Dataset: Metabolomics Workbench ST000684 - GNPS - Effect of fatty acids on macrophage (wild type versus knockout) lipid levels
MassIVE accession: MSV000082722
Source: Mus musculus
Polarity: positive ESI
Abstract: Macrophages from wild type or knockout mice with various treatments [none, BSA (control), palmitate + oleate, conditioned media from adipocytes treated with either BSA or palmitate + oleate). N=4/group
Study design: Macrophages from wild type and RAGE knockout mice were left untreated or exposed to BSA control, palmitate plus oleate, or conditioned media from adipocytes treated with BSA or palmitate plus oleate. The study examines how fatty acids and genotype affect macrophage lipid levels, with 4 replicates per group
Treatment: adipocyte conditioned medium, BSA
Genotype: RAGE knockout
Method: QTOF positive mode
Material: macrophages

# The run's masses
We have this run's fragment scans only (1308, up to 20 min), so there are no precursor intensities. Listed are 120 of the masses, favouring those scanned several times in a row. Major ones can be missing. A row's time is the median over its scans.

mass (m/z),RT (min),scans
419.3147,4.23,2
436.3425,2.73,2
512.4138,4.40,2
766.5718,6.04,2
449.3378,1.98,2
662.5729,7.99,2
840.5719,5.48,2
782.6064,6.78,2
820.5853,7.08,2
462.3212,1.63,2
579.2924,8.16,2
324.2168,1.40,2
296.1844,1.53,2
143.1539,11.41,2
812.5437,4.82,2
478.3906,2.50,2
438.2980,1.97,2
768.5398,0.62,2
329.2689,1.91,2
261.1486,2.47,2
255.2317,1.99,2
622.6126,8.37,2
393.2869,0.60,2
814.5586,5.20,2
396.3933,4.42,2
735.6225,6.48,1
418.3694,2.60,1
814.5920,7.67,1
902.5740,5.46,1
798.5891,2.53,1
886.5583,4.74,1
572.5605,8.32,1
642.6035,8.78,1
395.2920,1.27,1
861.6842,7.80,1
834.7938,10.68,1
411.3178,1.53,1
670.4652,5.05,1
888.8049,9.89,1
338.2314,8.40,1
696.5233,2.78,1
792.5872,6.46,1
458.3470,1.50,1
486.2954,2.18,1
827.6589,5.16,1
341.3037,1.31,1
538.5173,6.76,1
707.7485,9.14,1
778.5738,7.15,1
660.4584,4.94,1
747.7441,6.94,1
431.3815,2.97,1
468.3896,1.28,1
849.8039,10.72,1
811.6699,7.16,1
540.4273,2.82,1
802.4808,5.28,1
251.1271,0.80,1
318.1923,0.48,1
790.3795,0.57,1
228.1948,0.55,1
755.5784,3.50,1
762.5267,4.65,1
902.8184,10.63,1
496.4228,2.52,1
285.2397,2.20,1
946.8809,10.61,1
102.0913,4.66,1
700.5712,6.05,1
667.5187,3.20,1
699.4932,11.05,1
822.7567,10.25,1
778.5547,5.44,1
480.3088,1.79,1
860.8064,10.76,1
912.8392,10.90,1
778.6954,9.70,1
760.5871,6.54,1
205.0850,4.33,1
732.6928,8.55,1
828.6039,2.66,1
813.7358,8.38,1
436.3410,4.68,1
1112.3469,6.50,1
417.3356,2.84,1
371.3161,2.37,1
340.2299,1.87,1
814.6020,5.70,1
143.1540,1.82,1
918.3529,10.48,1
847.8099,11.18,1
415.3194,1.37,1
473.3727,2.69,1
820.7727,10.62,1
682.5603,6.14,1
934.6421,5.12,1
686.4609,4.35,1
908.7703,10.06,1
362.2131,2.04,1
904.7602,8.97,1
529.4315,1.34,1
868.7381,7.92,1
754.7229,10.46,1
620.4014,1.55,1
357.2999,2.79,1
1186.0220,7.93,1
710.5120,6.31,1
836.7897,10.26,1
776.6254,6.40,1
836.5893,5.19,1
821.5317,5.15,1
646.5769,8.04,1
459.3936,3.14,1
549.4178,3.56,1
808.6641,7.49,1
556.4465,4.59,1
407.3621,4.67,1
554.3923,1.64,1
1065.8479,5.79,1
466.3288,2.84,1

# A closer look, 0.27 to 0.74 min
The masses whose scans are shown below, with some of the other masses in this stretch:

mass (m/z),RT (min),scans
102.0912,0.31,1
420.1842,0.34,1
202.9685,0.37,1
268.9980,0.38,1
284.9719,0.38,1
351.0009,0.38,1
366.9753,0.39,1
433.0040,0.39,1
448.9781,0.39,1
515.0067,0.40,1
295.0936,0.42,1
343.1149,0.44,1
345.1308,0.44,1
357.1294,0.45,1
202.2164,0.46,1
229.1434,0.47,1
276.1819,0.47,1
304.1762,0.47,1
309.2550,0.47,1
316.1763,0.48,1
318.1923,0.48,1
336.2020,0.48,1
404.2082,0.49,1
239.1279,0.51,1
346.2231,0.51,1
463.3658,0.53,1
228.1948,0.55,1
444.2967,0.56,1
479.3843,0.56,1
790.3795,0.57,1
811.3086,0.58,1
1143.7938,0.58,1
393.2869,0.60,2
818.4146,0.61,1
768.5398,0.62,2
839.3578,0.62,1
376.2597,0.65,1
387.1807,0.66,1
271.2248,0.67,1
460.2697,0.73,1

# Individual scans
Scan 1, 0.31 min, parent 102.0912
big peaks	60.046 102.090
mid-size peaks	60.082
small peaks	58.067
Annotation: Best ion formula, uncertain: C5H12NO+.

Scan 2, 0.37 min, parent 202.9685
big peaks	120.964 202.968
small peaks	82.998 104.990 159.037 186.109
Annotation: Probably not a sample metabolite as such: salt cluster ion, C4H6O4Na2K+. Estimated probability 0.97.

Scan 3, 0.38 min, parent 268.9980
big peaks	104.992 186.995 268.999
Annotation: Probably not a sample metabolite as such: salt cluster ion, C6H9O6Na4+. Estimated probability 0.97.

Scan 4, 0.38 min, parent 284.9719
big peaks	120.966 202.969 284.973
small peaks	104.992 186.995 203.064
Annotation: Reads as inorganic or metal-containing ion. Estimated probability 0.80.

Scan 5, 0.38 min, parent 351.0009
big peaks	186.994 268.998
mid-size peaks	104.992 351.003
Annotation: Probably not a sample metabolite as such: salt cluster ion, C8H12O8Na5+. Estimated probability 0.88.

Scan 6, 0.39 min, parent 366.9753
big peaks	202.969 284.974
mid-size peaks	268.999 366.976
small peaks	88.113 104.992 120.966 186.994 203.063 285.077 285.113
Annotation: Reads as inorganic or metal-containing ion. Estimated probability 0.80.

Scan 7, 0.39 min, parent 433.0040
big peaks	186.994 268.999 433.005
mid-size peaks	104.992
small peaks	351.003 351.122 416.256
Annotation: Probably not a sample metabolite as such: salt cluster ion, C10H15O10Na6+. Estimated probability 0.83.

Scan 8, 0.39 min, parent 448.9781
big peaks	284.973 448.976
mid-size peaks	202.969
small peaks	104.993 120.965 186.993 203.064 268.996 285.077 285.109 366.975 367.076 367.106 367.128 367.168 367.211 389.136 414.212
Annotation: Reads as inorganic or metal-containing ion. Estimated probability 0.80.

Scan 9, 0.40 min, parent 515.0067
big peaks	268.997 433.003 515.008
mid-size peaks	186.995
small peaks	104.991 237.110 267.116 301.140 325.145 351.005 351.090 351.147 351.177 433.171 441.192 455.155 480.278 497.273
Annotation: Probably not a sample metabolite as such: salt cluster ion, C12H18O12Na7+. Estimated probability 0.92.

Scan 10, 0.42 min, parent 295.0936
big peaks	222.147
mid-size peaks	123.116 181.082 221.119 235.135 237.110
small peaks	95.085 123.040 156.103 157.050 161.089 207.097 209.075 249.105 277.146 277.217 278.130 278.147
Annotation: Low-mass fragments fit 123.116 C9H15+, 95.085 C7H11+. No formula scored well. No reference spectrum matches.

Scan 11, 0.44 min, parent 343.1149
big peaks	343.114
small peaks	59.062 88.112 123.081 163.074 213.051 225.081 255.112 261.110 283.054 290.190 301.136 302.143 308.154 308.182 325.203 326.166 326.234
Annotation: Fragment formulas: 261.110 C13H18NaO4+, 213.051 C11H10NaO3+. Best ion formula, uncertain: C17H20NaO6+.

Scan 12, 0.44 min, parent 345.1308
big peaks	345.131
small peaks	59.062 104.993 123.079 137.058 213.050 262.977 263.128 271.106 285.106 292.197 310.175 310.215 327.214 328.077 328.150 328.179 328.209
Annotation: No formula scored well. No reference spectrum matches.

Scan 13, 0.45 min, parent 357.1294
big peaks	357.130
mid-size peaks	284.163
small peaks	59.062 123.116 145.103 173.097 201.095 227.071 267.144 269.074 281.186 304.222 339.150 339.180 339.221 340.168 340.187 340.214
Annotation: Low-mass fragments fit 123.116 C9H15+. No formula scored well. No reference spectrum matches.

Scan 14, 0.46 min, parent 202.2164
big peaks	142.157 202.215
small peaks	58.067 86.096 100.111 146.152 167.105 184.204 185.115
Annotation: Best ion formula, uncertain: C12H28NO+. The call may need more than this one scan.

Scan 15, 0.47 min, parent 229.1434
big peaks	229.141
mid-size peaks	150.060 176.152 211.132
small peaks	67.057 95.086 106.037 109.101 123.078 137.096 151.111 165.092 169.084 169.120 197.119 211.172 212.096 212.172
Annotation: Mass differences fit H2O to 211.132. Low-mass fragments fit 109.101 C8H13+, 95.086 C7H11+. No formula scored well. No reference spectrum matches.

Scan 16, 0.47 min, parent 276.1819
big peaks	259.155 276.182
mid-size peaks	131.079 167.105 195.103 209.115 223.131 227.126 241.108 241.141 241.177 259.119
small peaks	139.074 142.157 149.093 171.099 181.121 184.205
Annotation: Mass differences fit NH3 to 259.155. No formula scored well. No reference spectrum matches.

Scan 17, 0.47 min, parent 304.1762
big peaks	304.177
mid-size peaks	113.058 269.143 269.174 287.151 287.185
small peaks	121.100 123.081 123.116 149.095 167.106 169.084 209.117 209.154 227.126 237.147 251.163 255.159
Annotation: Low-mass fragments fit 123.116 C9H15+, 123.081 C8H11O+. No formula scored well. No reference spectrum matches.

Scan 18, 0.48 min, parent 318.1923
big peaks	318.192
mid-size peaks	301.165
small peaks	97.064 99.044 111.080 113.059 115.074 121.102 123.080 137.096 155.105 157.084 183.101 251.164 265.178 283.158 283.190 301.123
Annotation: Mass differences fit NH3 to 301.165. Best ion formula, uncertain: C15H28NO6+. The call may need more than this one scan. Estimated probability 0.65.

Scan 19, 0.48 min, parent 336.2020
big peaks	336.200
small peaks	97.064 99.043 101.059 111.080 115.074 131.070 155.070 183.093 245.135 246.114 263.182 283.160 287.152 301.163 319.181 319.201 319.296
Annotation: Mass differences fit H2O + NH3 to 301.163. Best ion formula, uncertain: C15H30NO7+. The call may need more than this one scan.

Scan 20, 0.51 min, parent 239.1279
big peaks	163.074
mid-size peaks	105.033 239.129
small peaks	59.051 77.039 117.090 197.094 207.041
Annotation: Likely formula C13H18O4 ([M+H]+, ion C13H19O4+). Estimated probability 0.96. Class: Benzene and substituted derivatives.

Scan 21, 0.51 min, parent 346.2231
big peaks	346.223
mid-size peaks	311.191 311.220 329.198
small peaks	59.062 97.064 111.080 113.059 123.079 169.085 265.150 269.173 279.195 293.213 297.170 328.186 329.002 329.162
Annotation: Best ion formula, uncertain: C17H32NO6+. The call may need more than this one scan.

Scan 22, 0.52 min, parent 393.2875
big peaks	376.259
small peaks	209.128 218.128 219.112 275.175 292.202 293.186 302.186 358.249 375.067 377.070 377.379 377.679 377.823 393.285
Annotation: Mass differences fit NH3 to 376.259. Fragments: 376.259 C21H34N3O3+, 293.186 C16H25N2O3+, 292.202 C16H26N3O2+, 209.128 C11H17N2O2+. [M+NH4]+ of C21H33N3O3; best candidate, uncertain: CC(C)(C)C(=O)Nc1cc(NC(=O)C(C)(C)C)cc(NC(=O)C(C)(C)C)c1. Estimated probability 0.63. Class: Benzene and substituted derivatives.
Chance of each structure for C21H33N3O3 [M+NH4]+: 0.63 CC(C)(C)C(=O)Nc1cc(NC(=O)C(C)(C)C)cc(NC(=O)C(C)(C)C)c1 | 0.05 N-[3,5-bis(2-methylbutanoylamino)phenyl]-2-methylbutanamide, CCC(C)C(=O)Nc1cc(NC(=O)C(C)CC)cc(NC(=O)C(C)CC)c1 | 0.32 something else

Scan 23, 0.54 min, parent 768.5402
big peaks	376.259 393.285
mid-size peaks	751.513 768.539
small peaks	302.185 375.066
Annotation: Elutes with scan 22, and together they fit one molecule, C21H33N3O3, as [M+NH4]+ there and [2M+NH4]+ here. The ion is then C42H70N7O6+.

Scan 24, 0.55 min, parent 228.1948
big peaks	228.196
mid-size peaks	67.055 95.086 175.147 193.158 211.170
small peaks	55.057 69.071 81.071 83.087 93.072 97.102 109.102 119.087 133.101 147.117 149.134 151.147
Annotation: Assigned ions: 193.158 C13H21O+, 175.147 C13H19+, 95.086 C7H11+. The ion is C13H26NO2+. Estimated probability 1.00. Class: Fatty Acyls.

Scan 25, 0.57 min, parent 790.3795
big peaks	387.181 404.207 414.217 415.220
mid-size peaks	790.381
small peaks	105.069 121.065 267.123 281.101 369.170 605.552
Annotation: Likely formula C22H26O6 ([2M+NH4]+, ion C44H56NO12+). Another ion of the same compound would help confirm this. Estimated probability 0.87.

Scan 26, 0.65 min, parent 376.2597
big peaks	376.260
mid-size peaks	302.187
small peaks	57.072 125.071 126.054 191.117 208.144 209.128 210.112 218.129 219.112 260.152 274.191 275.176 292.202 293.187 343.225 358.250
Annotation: Elutes with scan 22, and the two masses fit one molecule, C21H33N3O3, as [M+NH4]+ there and [M+H]+ here. The ion is then C21H34N3O3+.

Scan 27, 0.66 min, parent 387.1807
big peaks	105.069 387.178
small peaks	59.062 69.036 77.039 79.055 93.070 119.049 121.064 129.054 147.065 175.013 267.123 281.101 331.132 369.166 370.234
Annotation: Peaks explained: 281.101 C14H17O6+, 267.123 C14H19O5+, 147.065 C6H11O4+, 121.064 C8H9O+, 119.049 C8H7O+, 105.069 C8H9+. Likely formula C22H26O6 ([M+H]+, ion C22H27O6+). Estimated probability 0.75.
Chance of each structure for C22H26O6 [M+H]+: 0.51 Cc1ccc(C2OC3COC(c4ccc(C)cc4)OC3C(C(O)CO)O2)cc1 | 0.05 Cc1ccc(C2OCC(C(O)C(O)C3COC(c4ccc(C)cc4)O3)O2)cc1 | 0.44 something else

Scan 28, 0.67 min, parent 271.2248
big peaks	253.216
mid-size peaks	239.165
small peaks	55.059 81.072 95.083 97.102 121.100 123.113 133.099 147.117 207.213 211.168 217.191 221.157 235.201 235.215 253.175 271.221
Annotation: No formula scored well. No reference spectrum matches.

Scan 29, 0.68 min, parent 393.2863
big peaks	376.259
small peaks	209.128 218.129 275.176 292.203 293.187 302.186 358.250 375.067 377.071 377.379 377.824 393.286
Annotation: Assigned product ions: 376.259 C21H34N3O3+, 293.187 C16H25N2O3+, 292.203 C16H26N3O2+, 209.128 C11H17N2O2+. The ion is C21H37N4O3+. Estimated probability 0.97. Class: Benzene and substituted derivatives.

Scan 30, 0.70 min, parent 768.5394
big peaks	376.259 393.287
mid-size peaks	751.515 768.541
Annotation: Comes out with scan 22, and the two masses fit one molecule, C21H33N3O3, as [M+NH4]+ there and [2M+NH4]+ here. [2M+NH4]+ of C21H33N3O3; best candidate, uncertain: CC(C)(C)C(=O)Nc1cc(NC(=O)C(C)(C)C)cc(NC(=O)C(C)(C)C)c1. Estimated probability 0.65. Class: Benzene and substituted derivatives. Another ion of the same compound would help confirm this.

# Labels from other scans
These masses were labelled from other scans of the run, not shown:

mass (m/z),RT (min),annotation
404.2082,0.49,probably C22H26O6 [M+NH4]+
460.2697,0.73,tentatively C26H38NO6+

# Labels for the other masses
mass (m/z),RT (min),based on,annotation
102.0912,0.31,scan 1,tentatively C5H12NO+
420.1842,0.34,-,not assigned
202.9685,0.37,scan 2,probably a salt cluster ion
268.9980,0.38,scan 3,probably a salt cluster ion
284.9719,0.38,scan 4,probably an inorganic or metal-containing ion
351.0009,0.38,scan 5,probably a salt cluster ion
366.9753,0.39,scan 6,probably an inorganic or metal-containing ion
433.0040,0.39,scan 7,probably a salt cluster ion
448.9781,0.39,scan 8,probably an inorganic or metal-containing ion
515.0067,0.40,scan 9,probably a salt cluster ion
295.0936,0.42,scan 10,not assigned
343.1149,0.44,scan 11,tentatively C17H20NaO6+
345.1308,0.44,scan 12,not assigned
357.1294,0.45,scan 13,not assigned
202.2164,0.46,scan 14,tentatively C12H28NO+
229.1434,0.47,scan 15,not assigned
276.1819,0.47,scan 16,not assigned
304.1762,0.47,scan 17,not assigned
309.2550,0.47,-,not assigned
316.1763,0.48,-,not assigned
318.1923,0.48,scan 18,tentatively C15H28NO6+
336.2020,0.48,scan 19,tentatively C15H30NO7+
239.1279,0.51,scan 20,probably C13H18O4 [M+H]+
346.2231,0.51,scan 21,tentatively C17H32NO6+
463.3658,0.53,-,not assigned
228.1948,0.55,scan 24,C13H26NO2+
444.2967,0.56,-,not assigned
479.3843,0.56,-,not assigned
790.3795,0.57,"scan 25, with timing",probably [2M+NH4]+ of the molecule that gives 404.2082 (C22H26O6)
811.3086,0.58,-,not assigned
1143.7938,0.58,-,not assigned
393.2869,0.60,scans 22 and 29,"tentatively CC(C)(C)C(=O)Nc1cc(NC(=O)C(C)(C)C)cc(NC(=O)C(C)(C)C)c1, C21H33N3O3 [M+NH4]+, usually a lab contaminant"
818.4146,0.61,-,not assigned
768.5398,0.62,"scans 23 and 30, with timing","probably [2M+NH4]+ of the molecule that gives 393.2869 (C21H33N3O3), usually a lab contaminant"
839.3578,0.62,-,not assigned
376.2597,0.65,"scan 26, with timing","probably [M+H]+ of the molecule that gives 393.2869 (C21H33N3O3), usually a lab contaminant"
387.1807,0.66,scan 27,probably C22H26O6 [M+H]+
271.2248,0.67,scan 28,not assigned

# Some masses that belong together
- At 0.49 min, 2 masses probably come from one molecule, C22H26O6: 404.2082 [M+NH4]+ and 790.3795 [2M+NH4]+.
- At 0.60 min, 3 masses probably come from one molecule, tentatively CC(C)(C)C(=O)Nc1cc(NC(=O)C(C)(C)C)cc(NC(=O)C(C)(C)C)c1 (C21H33N3O3), usually a lab contaminant: 393.2869 [M+NH4]+, 376.2597 [M+H]+ and 768.5398 [2M+NH4]+.